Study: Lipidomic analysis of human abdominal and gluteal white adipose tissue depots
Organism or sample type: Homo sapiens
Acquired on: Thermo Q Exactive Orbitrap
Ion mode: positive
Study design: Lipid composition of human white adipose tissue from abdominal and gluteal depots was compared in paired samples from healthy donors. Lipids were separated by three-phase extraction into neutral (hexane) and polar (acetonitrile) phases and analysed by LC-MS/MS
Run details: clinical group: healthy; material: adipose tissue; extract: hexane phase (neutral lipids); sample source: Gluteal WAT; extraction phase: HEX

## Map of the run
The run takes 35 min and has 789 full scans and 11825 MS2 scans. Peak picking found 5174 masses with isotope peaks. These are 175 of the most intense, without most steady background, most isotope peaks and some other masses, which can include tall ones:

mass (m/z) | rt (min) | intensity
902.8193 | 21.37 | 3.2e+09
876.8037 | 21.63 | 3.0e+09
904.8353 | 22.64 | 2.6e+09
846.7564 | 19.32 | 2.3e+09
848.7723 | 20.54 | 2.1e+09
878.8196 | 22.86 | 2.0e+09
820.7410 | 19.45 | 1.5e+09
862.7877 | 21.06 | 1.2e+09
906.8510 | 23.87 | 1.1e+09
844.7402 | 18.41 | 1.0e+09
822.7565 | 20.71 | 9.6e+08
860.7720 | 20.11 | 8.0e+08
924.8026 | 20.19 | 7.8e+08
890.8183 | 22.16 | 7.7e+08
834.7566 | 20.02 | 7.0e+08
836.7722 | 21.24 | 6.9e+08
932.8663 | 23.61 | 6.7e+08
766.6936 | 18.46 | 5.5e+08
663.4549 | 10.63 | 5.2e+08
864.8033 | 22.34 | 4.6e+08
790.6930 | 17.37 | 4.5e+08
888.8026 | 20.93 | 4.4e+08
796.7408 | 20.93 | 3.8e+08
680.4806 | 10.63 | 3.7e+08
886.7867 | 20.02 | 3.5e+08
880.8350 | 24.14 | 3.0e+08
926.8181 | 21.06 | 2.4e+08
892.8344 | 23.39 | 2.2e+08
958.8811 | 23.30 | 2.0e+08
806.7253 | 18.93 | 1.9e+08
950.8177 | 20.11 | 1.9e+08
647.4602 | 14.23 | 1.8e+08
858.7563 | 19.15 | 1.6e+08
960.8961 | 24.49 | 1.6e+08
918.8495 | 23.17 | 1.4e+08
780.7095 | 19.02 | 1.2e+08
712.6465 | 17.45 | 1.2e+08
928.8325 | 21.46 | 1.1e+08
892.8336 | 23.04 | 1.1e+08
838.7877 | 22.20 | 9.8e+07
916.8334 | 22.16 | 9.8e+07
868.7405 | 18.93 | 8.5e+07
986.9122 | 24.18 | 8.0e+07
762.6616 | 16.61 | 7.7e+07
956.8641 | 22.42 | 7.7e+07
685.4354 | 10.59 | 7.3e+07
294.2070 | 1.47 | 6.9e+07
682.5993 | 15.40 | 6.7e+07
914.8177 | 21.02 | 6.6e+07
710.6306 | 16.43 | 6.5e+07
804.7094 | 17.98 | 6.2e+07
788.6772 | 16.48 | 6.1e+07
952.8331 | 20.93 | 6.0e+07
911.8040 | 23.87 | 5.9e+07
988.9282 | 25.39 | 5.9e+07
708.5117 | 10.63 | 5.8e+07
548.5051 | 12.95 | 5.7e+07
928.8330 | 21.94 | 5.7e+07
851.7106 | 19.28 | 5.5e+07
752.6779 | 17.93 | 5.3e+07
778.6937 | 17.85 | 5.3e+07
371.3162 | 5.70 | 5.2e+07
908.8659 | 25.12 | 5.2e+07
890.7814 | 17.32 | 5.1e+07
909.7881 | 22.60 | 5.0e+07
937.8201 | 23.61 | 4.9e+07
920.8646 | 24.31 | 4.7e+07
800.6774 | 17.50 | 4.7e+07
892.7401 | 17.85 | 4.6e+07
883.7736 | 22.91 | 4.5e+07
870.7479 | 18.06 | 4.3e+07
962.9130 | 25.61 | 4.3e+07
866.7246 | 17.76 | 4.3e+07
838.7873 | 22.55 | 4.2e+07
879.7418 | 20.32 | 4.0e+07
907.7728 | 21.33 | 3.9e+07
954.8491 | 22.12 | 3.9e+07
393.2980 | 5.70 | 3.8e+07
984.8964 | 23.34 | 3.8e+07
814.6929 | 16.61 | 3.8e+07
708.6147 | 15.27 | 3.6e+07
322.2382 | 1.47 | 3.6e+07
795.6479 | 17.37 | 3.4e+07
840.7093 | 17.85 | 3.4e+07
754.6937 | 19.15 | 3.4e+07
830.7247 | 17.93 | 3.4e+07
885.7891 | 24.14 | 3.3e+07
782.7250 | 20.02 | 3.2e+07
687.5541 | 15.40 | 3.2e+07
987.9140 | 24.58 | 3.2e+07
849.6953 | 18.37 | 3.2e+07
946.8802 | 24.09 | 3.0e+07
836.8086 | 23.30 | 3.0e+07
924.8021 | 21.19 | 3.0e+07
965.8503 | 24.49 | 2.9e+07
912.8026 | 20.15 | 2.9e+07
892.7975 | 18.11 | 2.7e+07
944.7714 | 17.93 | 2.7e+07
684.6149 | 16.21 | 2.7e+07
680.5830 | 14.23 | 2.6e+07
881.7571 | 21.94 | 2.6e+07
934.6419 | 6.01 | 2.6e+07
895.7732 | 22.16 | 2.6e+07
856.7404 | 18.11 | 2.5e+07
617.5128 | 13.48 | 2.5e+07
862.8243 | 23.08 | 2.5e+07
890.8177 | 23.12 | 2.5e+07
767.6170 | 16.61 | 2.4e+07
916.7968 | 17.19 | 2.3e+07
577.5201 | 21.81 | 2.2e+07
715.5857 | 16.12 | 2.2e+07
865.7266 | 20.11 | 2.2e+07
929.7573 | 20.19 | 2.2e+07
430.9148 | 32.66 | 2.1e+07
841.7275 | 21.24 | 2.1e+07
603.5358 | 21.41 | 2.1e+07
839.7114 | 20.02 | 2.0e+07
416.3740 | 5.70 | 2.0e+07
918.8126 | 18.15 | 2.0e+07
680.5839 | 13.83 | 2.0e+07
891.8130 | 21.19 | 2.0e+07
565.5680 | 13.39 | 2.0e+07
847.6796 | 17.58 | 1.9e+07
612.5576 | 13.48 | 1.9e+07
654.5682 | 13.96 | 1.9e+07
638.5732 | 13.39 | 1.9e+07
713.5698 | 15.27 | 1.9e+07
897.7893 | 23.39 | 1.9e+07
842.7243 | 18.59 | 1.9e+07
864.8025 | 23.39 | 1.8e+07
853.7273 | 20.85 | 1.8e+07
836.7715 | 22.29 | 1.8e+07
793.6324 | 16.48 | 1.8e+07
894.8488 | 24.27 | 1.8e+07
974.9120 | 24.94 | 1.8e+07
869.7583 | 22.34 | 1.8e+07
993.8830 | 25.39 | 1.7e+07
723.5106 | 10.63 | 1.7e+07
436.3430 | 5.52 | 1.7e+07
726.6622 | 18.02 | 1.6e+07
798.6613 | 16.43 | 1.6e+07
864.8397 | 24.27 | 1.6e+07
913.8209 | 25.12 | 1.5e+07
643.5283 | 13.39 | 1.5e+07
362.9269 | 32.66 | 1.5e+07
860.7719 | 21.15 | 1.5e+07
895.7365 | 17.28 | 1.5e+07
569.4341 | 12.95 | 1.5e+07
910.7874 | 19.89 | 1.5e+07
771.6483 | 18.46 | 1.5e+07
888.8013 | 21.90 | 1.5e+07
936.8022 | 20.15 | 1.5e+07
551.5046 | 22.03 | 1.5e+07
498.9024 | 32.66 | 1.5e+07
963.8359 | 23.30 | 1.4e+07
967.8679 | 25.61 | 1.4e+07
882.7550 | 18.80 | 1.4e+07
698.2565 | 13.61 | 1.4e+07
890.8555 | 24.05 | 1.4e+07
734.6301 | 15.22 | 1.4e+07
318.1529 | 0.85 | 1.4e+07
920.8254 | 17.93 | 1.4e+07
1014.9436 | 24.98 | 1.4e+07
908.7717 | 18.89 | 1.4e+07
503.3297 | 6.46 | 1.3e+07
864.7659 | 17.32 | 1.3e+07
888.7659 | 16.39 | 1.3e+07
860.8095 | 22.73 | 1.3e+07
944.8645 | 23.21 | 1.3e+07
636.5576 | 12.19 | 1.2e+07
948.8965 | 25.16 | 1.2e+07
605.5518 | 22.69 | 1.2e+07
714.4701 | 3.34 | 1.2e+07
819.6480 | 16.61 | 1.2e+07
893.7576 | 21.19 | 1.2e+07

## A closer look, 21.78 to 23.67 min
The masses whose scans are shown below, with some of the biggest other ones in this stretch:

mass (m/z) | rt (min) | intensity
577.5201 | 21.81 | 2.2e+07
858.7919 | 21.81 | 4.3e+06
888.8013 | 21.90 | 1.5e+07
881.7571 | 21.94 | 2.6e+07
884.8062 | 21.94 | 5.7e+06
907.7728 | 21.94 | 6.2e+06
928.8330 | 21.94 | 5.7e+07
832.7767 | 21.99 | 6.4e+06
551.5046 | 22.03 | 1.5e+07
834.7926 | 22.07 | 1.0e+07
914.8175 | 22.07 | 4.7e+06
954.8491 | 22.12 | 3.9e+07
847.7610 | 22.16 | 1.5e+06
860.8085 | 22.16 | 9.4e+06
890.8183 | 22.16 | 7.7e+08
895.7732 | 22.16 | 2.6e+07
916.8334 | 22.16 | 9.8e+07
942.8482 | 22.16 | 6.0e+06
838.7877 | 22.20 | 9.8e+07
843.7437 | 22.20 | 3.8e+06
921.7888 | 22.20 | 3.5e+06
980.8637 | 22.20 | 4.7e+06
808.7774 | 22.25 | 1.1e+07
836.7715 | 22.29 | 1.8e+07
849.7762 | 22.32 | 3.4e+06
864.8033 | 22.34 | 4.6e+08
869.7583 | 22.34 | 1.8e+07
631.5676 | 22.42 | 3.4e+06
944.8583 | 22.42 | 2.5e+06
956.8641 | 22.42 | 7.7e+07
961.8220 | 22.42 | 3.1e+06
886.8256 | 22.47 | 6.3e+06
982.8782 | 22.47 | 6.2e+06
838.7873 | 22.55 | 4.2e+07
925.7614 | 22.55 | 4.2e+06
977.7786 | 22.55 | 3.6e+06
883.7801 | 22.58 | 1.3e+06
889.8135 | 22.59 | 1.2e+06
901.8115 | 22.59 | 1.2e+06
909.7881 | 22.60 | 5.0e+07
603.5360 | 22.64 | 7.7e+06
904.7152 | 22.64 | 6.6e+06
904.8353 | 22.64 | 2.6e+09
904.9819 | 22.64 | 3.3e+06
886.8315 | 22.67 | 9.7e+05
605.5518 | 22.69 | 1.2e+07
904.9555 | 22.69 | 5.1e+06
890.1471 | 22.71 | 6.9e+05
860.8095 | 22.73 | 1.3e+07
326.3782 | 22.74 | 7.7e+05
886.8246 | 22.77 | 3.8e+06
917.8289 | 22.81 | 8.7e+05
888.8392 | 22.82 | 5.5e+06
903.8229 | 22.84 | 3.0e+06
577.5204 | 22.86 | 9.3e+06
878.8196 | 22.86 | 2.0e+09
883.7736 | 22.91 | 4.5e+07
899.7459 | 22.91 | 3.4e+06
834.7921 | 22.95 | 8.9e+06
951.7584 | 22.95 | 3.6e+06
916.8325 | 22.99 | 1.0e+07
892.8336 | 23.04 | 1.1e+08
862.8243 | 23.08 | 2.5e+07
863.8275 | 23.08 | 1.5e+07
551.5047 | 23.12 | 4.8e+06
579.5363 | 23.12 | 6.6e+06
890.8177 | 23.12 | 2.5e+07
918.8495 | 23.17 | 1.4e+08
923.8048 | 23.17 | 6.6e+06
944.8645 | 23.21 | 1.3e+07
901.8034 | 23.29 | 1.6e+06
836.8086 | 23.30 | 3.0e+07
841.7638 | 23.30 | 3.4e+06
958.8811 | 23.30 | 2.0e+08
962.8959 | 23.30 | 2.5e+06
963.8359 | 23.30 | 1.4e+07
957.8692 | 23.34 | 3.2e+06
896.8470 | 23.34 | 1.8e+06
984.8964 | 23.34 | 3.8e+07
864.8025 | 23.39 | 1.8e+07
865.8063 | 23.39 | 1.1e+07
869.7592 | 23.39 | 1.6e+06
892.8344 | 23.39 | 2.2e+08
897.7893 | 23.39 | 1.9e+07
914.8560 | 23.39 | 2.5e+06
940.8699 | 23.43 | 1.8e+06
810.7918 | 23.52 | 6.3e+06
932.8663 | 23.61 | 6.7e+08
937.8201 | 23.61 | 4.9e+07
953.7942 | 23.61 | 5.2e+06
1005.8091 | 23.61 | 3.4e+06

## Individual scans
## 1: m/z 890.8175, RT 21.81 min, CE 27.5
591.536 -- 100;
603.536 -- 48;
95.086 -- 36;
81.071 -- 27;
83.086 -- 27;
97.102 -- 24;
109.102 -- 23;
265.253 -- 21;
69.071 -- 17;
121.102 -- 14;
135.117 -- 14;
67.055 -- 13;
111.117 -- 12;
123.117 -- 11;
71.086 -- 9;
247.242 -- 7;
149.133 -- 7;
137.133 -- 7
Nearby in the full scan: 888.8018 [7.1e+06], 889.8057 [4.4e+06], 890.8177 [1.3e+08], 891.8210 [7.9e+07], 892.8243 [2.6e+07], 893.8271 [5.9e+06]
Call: [M+NH4]+ of TG 53:2, C56H104O6 (rule-based lipid annotation). Sum composition; the individual chains are not resolved.

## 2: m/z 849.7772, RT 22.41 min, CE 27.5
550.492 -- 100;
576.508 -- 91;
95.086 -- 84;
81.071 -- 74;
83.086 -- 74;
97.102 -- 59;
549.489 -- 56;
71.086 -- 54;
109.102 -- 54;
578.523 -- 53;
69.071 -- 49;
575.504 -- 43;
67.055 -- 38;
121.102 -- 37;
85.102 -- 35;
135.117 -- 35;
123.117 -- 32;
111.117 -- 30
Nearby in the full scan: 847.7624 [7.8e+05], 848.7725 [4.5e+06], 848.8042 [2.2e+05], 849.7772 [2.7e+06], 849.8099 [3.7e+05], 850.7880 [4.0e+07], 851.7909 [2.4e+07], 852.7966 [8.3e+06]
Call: Composition C53H102NO6+; not identified further. Likely class: Glycerolipids. The selected precursor is its M+1 isotope peak.

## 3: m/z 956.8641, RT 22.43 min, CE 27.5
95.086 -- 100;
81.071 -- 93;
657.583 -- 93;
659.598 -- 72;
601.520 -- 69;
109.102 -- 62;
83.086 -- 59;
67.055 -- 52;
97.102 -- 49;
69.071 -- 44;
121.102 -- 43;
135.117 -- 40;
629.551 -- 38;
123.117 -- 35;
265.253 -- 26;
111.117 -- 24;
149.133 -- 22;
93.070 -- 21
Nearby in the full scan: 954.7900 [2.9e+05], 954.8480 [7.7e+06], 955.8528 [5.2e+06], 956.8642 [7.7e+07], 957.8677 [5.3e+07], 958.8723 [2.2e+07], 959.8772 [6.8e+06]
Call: Level 3: TG 58:4 | C61H110O6 | [M+NH4]+. Sum composition; the individual chains are not resolved.

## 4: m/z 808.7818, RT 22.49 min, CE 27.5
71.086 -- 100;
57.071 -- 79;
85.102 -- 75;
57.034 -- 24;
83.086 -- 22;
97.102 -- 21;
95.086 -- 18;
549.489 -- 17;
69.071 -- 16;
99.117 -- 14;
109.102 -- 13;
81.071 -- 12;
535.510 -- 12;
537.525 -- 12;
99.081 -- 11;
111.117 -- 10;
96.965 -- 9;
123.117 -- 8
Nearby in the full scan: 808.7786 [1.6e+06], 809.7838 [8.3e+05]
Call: Small ions: 97.102 C7H13+, 95.086 C7H11+, 85.102 C6H13+, 83.086 C6H11+, 71.086 C5H11+.

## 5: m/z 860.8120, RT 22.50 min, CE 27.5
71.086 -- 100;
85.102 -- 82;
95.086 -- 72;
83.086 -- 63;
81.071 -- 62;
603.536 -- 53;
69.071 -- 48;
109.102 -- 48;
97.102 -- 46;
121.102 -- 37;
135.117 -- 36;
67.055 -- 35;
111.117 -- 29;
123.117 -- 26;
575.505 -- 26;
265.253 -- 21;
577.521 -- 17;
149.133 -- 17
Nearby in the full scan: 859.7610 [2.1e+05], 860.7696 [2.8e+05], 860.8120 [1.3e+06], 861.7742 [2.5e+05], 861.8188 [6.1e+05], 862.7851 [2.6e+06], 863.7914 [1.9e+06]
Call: C55H106NO5+; most likely C55H102O5 as [M+NH4]+. No structure assigned.

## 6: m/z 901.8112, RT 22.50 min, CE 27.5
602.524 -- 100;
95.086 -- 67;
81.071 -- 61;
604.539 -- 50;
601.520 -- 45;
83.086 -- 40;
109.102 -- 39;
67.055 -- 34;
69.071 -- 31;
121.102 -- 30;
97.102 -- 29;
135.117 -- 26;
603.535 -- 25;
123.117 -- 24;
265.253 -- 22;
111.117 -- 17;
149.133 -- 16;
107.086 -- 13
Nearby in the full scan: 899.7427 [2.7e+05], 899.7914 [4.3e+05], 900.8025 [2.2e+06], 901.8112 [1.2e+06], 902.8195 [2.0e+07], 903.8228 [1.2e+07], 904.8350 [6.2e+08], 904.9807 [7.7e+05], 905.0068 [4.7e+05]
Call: Small ions: 109.102 C8H13+, 95.086 C7H11+, 83.086 C6H11+, 81.071 C6H9+, 67.055 C5H7+.

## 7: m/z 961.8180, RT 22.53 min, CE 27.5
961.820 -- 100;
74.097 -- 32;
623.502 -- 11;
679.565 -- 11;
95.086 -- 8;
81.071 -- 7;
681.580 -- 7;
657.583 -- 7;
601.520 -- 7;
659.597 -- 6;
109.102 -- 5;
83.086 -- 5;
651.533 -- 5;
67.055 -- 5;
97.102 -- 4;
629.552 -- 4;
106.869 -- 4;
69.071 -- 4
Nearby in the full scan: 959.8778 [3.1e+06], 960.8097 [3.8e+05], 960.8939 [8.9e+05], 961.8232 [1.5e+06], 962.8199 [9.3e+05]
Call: Appears at about the same time as scan 3, and together they fit one molecule, C61H110O6, as [M+NH4]+ there and [M+Na]+ here. So this ion is probably C61H110NaO6+.

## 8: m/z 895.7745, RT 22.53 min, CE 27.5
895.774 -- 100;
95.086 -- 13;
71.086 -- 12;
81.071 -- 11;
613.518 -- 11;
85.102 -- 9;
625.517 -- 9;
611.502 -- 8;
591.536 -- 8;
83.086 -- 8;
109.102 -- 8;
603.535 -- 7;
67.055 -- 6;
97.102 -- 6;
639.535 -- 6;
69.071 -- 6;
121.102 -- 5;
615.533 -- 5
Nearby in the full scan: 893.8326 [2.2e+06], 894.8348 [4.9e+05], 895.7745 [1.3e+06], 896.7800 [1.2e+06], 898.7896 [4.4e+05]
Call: This mass peaks at the same time as that of scan 1, and the two masses fit one molecule, C56H104O6, as [M+NH4]+ there and [M+Na]+ here. That would make the ion C56H104NaO6+.

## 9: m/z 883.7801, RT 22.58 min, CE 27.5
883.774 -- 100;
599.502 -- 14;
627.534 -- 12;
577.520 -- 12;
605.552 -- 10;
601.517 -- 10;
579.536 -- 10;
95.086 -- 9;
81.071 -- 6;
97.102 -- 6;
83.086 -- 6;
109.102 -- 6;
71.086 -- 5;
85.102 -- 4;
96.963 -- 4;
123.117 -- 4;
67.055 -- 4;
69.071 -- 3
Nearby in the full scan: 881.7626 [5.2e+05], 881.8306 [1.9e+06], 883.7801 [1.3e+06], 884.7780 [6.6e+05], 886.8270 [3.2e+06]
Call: Small ions: 109.102 C8H13+, 97.102 C7H13+, 95.086 C7H11+, 83.086 C6H11+, 81.071 C6H9+.

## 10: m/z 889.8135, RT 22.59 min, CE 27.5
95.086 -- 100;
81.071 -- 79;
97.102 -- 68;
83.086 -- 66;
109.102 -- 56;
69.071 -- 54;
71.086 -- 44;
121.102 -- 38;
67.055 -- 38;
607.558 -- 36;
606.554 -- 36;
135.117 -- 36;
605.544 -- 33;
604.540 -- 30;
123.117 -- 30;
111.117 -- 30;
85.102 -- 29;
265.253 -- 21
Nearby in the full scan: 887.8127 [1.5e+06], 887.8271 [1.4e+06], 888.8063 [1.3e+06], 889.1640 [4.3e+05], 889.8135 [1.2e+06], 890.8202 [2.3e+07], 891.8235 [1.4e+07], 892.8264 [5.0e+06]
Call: Ion formula probably C57H107O6+.

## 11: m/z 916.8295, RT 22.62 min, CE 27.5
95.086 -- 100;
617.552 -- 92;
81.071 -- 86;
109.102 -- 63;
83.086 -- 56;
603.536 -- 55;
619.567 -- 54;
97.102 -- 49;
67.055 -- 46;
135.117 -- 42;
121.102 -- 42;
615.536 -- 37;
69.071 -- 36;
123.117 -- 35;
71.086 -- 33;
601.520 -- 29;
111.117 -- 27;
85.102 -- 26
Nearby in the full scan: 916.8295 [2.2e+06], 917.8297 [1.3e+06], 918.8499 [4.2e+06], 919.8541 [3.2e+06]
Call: Ion formula probably C58H108NO6+. The selected precursor is its M+2 isotope peak.

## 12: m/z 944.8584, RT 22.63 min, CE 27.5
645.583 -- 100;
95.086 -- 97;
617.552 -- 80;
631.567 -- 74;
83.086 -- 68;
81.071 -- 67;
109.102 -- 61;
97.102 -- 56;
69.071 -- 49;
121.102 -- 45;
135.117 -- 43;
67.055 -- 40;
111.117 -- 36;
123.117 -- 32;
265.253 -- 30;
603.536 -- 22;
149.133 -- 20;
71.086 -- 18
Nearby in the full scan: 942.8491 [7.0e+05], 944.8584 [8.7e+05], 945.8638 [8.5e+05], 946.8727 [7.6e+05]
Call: Ion formula probably C60H112NO6+.

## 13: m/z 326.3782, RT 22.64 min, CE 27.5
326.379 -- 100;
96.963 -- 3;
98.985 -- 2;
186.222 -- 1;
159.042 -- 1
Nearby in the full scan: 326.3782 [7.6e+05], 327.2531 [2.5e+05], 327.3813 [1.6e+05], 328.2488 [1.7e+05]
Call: Ion formula probably C22H48N+.

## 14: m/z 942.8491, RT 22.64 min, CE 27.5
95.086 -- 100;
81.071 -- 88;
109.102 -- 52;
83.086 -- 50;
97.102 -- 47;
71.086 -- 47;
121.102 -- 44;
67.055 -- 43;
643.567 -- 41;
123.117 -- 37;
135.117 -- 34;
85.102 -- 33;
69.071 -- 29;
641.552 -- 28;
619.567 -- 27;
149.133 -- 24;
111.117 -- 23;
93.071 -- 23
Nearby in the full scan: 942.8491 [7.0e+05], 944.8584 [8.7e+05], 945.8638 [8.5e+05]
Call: C60H112NO6+; most likely C60H108O6 as [M+NH4]+. No structure assigned.

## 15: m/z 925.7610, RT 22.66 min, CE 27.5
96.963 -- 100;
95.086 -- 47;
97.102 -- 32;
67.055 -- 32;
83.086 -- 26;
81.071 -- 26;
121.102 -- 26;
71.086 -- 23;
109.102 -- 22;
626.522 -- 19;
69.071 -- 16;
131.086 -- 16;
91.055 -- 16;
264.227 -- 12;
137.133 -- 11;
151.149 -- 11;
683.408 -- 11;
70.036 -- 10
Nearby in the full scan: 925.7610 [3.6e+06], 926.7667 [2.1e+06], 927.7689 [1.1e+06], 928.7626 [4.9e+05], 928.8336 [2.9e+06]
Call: Small ions: 97.102 C7H13+, 95.086 C7H11+, 83.086 C6H11+, 81.071 C6H9+, 67.055 C5H7+.

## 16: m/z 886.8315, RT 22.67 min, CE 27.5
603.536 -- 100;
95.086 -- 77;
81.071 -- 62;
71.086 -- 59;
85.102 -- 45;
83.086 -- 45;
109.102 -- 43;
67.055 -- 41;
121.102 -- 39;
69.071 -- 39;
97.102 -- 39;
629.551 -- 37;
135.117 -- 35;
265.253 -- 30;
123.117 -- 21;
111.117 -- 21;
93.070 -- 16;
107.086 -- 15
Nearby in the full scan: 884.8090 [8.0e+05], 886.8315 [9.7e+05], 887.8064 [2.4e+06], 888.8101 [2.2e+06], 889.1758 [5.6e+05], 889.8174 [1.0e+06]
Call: Small ions: 95.086 C7H11+, 85.102 C6H13+, 83.086 C6H11+, 81.071 C6H9+, 71.086 C5H11+.

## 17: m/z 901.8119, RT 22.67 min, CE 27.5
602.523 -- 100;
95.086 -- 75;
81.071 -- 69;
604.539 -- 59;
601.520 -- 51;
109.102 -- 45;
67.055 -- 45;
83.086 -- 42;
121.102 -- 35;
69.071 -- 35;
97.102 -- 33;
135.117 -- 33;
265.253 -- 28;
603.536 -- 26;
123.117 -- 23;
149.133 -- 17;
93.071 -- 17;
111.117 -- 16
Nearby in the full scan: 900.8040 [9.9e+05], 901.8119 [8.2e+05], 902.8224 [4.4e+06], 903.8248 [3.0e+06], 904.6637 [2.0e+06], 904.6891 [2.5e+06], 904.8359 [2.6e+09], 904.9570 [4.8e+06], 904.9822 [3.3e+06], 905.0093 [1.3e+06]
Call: Small ions: 109.102 C8H13+, 95.086 C7H11+, 83.086 C6H11+, 81.071 C6H9+, 67.055 C5H7+.

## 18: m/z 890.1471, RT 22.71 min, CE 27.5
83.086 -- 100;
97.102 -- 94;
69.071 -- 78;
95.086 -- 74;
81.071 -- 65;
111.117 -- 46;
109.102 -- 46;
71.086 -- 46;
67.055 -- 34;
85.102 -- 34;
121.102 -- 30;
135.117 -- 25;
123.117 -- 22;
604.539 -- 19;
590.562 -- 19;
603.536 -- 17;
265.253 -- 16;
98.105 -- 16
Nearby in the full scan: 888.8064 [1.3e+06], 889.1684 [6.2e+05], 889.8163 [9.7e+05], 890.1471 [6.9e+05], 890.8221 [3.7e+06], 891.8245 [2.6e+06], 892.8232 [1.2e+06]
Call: Small ions: 97.102 C7H13+, 95.086 C7H11+, 83.086 C6H11+, 81.071 C6H9+, 69.071 C5H9+. The spectrum may be mixed.

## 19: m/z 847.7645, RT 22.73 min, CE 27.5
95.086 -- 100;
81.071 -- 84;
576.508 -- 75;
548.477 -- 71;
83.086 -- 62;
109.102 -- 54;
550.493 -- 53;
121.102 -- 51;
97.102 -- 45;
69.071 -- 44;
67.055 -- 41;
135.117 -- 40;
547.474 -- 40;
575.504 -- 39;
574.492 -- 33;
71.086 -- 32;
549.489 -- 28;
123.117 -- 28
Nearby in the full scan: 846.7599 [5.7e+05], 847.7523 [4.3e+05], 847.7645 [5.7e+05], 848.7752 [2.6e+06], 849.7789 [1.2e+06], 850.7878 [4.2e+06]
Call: Small ions: 109.102 C8H13+, 97.102 C7H13+, 95.086 C7H11+, 83.086 C6H11+, 81.071 C6H9+.

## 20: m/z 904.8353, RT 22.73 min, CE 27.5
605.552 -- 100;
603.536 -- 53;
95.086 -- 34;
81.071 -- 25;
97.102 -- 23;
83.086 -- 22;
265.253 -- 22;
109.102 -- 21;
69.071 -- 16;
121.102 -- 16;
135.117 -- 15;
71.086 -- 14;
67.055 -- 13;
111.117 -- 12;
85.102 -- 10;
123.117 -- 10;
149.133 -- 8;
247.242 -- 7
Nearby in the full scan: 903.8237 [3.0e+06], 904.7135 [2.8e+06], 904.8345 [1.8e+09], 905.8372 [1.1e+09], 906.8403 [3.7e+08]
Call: Level 3: TG 54:2 | C57H106O6 | [M+NH4]+. Only the total of carbons and double bonds is known.

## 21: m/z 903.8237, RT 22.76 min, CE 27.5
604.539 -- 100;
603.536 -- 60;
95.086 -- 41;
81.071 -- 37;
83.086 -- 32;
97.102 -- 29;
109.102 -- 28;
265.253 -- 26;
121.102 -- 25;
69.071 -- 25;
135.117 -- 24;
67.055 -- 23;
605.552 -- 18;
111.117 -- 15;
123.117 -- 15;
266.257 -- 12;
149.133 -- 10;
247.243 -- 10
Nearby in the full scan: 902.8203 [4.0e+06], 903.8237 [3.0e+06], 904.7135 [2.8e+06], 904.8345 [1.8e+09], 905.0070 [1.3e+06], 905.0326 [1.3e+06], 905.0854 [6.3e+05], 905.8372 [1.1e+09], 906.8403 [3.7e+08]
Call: Composition C57H108NO6+; not identified further. The selected precursor is its M+1 isotope peak.

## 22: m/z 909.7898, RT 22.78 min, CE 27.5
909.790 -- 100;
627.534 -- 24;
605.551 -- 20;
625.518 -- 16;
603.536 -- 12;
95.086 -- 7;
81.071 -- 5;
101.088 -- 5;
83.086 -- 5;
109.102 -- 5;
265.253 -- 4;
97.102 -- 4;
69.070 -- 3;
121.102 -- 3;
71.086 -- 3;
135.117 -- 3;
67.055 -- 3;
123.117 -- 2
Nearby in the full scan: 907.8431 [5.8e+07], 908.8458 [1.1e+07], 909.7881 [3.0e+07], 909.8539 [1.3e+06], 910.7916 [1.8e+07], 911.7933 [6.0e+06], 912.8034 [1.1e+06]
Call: Elutes with scan 20, and the two masses fit one molecule, C57H106O6, as [M+NH4]+ there and [M+Na]+ here. So this ion is probably C57H106NaO6+.

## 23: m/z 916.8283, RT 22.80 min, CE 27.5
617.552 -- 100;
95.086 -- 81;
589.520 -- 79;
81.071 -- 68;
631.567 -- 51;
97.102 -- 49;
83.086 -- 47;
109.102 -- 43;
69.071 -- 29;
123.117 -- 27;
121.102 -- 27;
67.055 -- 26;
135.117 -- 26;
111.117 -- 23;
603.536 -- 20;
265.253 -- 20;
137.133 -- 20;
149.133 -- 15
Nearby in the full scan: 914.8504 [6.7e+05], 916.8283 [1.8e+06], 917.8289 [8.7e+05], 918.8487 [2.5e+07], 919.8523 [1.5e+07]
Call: Small ions: 109.102 C8H13+, 97.102 C7H13+, 95.086 C7H11+, 83.086 C6H11+, 81.071 C6H9+.

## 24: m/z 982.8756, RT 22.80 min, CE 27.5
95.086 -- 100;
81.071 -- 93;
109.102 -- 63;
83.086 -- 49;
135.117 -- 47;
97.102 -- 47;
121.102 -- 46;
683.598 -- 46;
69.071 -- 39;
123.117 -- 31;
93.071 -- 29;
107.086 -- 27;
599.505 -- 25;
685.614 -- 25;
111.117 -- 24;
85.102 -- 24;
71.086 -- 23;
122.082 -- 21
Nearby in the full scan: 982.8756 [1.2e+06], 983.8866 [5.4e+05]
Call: Small ions: 109.102 C8H13+, 97.102 C7H13+, 95.086 C7H11+, 83.086 C6H11+, 81.071 C6H9+.

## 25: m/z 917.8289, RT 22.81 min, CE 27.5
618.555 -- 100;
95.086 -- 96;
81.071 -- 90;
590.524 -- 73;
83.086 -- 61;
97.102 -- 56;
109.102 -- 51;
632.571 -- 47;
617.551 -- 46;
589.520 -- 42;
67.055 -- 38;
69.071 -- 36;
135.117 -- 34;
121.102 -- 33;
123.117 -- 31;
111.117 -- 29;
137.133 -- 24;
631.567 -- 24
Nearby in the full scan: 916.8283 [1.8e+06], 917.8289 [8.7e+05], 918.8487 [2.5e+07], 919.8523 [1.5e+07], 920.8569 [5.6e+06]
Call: Composition C57H109N2O6+; not identified further. Another ion of the same compound would help confirm this.

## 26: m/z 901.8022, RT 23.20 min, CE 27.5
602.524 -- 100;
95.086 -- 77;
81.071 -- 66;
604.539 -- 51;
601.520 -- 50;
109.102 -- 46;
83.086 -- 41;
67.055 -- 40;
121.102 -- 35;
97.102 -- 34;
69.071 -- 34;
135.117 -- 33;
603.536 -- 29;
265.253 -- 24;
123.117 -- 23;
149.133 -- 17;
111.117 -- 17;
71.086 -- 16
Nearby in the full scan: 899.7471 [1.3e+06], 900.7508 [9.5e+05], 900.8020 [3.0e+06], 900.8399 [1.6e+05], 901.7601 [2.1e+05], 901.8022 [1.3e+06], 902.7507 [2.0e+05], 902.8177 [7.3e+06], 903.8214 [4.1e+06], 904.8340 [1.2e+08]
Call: Small ions: 109.102 C8H13+, 95.086 C7H11+, 83.086 C6H11+, 81.071 C6H9+, 67.055 C5H7+.

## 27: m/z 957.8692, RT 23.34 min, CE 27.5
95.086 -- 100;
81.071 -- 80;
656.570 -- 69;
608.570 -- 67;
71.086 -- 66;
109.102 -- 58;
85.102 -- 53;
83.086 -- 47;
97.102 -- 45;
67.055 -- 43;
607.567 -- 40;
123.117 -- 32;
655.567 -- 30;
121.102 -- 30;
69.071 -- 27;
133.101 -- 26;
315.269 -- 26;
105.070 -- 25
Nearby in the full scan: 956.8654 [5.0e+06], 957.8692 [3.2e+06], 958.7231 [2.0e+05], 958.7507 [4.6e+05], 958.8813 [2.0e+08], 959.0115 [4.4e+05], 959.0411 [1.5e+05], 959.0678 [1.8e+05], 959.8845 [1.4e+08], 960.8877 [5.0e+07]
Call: Ion formula probably C61H114NO6+.

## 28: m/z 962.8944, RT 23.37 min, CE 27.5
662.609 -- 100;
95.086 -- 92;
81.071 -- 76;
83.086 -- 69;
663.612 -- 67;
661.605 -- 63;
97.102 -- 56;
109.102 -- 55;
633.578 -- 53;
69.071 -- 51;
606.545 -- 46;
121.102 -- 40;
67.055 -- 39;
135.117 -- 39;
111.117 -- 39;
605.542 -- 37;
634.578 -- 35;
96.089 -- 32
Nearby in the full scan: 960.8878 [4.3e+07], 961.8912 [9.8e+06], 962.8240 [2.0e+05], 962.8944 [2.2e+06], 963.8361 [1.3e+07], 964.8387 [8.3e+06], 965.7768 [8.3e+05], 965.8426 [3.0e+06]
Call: Small ions: 109.102 C8H13+, 97.102 C7H13+, 95.086 C7H11+, 83.086 C6H11+, 81.071 C6H9+.

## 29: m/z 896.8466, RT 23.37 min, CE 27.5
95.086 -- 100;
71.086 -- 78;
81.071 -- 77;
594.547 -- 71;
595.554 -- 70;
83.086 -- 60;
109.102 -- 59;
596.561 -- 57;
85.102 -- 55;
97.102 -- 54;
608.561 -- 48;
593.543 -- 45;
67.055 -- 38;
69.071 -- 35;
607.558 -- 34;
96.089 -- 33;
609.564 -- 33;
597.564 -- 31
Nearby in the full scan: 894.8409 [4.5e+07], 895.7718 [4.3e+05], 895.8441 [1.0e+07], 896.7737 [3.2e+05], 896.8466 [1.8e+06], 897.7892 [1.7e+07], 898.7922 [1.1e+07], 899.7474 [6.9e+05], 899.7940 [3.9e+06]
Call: Ion formula probably C59H110NO4+. Another ion of the same compound would help confirm this.

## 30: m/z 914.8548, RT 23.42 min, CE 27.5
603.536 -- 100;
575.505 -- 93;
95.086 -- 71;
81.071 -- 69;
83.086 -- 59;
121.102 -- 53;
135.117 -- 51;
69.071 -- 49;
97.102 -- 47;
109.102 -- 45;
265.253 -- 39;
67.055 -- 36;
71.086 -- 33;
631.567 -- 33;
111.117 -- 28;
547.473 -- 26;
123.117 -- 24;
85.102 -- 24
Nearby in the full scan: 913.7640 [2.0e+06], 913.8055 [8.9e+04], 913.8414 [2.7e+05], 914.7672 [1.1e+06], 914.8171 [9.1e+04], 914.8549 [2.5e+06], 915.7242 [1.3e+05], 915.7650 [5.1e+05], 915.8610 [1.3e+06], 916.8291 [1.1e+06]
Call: C59H112NO5+; most likely C59H108O5 as [M+NH4]+. No structure assigned. This scan alone may not settle the call.

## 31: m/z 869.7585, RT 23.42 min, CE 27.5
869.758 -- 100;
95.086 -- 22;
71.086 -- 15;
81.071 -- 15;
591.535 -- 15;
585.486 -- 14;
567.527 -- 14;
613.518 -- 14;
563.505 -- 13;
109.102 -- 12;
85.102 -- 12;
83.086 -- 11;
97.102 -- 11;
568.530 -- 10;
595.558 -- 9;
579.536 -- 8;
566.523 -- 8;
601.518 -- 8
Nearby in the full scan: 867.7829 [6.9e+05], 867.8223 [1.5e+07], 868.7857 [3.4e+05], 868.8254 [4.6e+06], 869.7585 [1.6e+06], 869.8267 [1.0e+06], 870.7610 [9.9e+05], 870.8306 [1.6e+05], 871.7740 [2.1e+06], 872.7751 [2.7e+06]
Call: Ion formula probably C54H102NaO6+.

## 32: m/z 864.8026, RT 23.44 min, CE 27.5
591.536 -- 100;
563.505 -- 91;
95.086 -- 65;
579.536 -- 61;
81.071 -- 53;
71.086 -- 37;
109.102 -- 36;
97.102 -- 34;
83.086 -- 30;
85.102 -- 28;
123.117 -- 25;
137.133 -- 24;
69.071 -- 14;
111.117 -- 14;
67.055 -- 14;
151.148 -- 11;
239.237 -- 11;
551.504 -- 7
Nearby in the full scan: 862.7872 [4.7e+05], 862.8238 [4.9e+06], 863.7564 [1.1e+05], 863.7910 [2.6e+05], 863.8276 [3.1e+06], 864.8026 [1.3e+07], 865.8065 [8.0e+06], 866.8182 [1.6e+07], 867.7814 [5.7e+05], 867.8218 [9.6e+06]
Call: triacylglycerol; TG 51:1; C54H102O6; [M+NH4]+. Sum composition; the individual chains are not resolved.

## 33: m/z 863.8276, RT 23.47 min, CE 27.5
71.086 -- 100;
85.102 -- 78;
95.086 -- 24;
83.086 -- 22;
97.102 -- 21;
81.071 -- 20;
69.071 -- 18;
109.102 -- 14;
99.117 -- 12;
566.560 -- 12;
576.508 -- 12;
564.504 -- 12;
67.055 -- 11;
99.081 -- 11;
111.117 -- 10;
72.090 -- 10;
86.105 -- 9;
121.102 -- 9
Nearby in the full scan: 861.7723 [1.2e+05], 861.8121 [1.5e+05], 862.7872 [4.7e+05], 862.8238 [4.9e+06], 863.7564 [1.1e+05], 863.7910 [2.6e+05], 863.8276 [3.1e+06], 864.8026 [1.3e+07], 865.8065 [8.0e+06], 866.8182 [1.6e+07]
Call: Ion formula probably C55H108NO5+.

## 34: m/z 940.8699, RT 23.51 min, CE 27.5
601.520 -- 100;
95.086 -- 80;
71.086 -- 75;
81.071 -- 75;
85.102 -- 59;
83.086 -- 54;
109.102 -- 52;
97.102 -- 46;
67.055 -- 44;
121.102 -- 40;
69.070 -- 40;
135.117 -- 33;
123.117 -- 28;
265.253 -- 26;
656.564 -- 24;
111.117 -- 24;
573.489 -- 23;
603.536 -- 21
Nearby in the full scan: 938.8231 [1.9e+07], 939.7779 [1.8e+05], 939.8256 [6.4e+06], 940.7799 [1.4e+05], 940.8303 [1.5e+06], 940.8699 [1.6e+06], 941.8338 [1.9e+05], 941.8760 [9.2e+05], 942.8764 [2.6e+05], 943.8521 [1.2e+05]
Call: Ion formula probably C61H114NO5+. The spectrum may be mixed.

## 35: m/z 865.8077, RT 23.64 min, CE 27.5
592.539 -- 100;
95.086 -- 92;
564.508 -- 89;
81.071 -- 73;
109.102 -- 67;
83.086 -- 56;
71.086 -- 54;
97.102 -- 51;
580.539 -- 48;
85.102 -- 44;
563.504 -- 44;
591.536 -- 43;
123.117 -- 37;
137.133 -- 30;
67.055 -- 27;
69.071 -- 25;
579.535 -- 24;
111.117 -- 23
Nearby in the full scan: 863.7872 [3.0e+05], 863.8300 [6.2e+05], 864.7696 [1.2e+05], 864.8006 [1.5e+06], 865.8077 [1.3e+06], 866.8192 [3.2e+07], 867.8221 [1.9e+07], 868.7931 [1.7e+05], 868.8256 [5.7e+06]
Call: Composition C54H106NO6+; not identified further. Likely class: Glycerolipids. The selected precursor is its M+1 isotope peak.

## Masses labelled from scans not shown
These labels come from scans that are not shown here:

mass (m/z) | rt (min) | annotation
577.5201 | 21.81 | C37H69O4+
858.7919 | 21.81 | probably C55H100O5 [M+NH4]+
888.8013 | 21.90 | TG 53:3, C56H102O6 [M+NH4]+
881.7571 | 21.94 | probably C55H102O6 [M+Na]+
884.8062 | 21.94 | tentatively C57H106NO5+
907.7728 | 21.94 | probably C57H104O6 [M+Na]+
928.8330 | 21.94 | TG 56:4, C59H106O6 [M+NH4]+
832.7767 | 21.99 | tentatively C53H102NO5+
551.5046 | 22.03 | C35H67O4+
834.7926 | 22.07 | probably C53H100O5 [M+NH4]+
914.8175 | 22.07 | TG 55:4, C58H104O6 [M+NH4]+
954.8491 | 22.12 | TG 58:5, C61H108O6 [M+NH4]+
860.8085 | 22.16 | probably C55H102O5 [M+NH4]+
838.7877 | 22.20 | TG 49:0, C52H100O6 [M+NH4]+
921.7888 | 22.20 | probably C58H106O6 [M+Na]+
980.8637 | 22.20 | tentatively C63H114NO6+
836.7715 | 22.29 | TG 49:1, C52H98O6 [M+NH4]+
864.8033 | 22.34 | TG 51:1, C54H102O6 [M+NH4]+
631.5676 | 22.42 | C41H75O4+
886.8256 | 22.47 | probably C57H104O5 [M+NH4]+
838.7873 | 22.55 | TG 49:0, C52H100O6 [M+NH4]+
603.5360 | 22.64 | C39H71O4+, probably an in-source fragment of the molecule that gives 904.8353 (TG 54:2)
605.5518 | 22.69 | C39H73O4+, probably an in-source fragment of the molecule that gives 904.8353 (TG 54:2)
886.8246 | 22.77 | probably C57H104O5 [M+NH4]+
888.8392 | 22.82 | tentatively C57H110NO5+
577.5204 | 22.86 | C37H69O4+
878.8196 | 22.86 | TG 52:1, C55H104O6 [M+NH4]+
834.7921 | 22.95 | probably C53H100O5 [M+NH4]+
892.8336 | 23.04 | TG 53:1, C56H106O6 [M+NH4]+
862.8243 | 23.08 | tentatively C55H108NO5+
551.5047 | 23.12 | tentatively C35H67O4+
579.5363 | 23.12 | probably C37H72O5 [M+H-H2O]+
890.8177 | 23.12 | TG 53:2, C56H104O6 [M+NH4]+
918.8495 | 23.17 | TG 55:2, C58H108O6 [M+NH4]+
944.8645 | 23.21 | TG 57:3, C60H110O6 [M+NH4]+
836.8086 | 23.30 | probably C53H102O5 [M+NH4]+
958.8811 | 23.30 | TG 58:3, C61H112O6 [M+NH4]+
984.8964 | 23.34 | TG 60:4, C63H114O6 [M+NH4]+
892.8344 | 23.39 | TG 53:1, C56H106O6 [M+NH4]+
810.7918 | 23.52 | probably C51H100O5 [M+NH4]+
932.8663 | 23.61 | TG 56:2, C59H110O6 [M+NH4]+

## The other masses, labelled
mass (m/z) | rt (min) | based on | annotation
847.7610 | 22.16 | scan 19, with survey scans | probably an isotope peak of 846.7564
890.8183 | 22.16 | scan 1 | TG 53:2, C56H104O6 [M+NH4]+
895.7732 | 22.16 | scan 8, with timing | probably [M+Na]+ of the molecule that gives 890.8183 (TG 53:2)
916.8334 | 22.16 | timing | probably [M+NH4]+ of the molecule that gives 921.7888 (C58H106O6)
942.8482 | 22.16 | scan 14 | probably C60H108O6 [M+NH4]+
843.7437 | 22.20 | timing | probably [M+Na]+ of the molecule that gives 838.7877 (TG 49:0)
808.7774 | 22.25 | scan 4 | unassigned
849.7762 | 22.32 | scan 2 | perhaps an isotope peak of C53H102NO6+
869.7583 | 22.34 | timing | probably [M+Na]+ of the molecule that gives 864.8033 (TG 51:1)
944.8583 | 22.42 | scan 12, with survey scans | probably an isotope peak of 942.8482
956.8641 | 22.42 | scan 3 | TG 58:4, C61H110O6 [M+NH4]+
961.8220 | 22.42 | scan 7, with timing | probably [M+Na]+ of the molecule that gives 956.8641 (TG 58:4)
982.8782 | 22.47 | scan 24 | unassigned
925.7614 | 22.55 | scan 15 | unassigned
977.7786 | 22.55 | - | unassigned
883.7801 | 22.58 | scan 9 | unassigned
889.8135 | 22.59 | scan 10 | perhaps an isotope peak of C57H107O6+
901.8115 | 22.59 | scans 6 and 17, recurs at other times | unassigned (perhaps background, or a peak's tail)
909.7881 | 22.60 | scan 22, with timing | probably [M+Na]+ of the molecule that gives 904.8353 (TG 54:2)
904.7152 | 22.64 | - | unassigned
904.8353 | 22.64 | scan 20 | TG 54:2, C57H106O6 [M+NH4]+
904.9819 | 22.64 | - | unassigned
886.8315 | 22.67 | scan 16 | unassigned
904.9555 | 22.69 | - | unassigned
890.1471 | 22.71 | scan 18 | unassigned
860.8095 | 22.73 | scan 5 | probably C55H102O5 [M+NH4]+
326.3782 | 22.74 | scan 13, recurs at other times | tentatively C22H48N+ (perhaps background, or a peak's tail)
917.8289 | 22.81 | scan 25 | probably C57H109N2O6+
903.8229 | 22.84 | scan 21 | perhaps an isotope peak of C57H108NO6+
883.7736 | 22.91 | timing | probably [M+Na]+ of the molecule that gives 878.8196 (TG 52:1)
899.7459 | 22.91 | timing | probably [M+K]+ of the molecule that gives 878.8196 (TG 52:1)
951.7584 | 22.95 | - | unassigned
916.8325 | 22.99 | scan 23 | unassigned
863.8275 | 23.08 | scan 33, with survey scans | probably an isotope peak of 862.8243
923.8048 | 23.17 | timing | probably [M+Na]+ of the molecule that gives 918.8495 (TG 55:2)
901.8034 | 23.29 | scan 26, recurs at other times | unassigned (perhaps background, or a peak's tail)
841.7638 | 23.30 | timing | probably [M+Na]+ of the molecule that gives 836.8086 (C53H102O5)
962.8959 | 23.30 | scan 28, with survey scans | probably an isotope peak of 958.8811
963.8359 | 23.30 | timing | probably [M+Na]+ of the molecule that gives 958.8811 (TG 58:3)
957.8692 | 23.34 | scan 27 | perhaps an isotope peak of C61H114NO6+
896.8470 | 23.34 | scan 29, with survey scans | probably an isotope peak of 892.8344, and not the ion that its scan alone suggests
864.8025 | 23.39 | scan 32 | TG 51:1, C54H102O6 [M+NH4]+
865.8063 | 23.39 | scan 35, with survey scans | probably an isotope peak of 864.8025
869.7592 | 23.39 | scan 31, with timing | probably [M+Na]+ of the molecule that gives 864.8025 (TG 51:1)
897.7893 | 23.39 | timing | probably [M+Na]+ of the molecule that gives 892.8344 (TG 53:1)
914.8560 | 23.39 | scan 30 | probably C59H108O5 [M+NH4]+
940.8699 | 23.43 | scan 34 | tentatively C61H114NO5+ (the spectrum may be mixed)
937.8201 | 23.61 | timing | probably [M+Na]+ of the molecule that gives 932.8663 (TG 56:2)
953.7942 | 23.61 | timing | probably [M+K]+ of the molecule that gives 932.8663 (TG 56:2)
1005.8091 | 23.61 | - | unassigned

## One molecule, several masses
- At 22.16 min, 2 masses probably come from one molecule, TG 53:2 (C56H104O6): 890.8183 [M+NH4]+ and 895.7732 [M+Na]+.
- At 22.20 min, 2 masses probably come from one molecule, TG 49:0 (C52H100O6): 838.7877 [M+NH4]+ and 843.7437 [M+Na]+.
- At 22.20 min, 2 masses probably come from one molecule, C58H106O6: 921.7888 [M+Na]+ and 916.8334 [M+NH4]+.
- At 22.34 min, 2 masses probably come from one molecule, TG 51:1 (C54H102O6): 864.8033 [M+NH4]+ and 869.7583 [M+Na]+.
- At 22.42 min, 2 masses probably come from one molecule, TG 58:4 (C61H110O6): 956.8641 [M+NH4]+ and 961.8220 [M+Na]+.
- At 22.64 min, 4 masses probably come from one molecule, TG 54:2 (C57H106O6): 904.8353 [M+NH4]+, 909.7881 [M+Na]+, 603.5360 fragment and 605.5518 fragment.
- At 22.86 min, 3 masses probably come from one molecule, TG 52:1 (C55H104O6): 878.8196 [M+NH4]+, 883.7736 [M+Na]+ and 899.7459 [M+K]+.
- At 23.17 min, 2 masses probably come from one molecule, TG 55:2 (C58H108O6): 918.8495 [M+NH4]+ and 923.8048 [M+Na]+.
- At 23.30 min, 2 masses probably come from one molecule, TG 58:3 (C61H112O6): 958.8811 [M+NH4]+ and 963.8359 [M+Na]+.
- At 23.30 min, 2 masses probably come from one molecule, C53H102O5: 836.8086 [M+NH4]+ and 841.7638 [M+Na]+.
- At 23.39 min, 2 masses probably come from one molecule, TG 51:1 (C54H102O6): 864.8025 [M+NH4]+ and 869.7592 [M+Na]+.
- At 23.39 min, 2 masses probably come from one molecule, TG 53:1 (C56H106O6): 892.8344 [M+NH4]+ and 897.7893 [M+Na]+.
- At 23.61 min, 3 masses probably come from one molecule, TG 56:2 (C59H110O6): 932.8663 [M+NH4]+, 937.8201 [M+Na]+ and 953.7942 [M+K]+.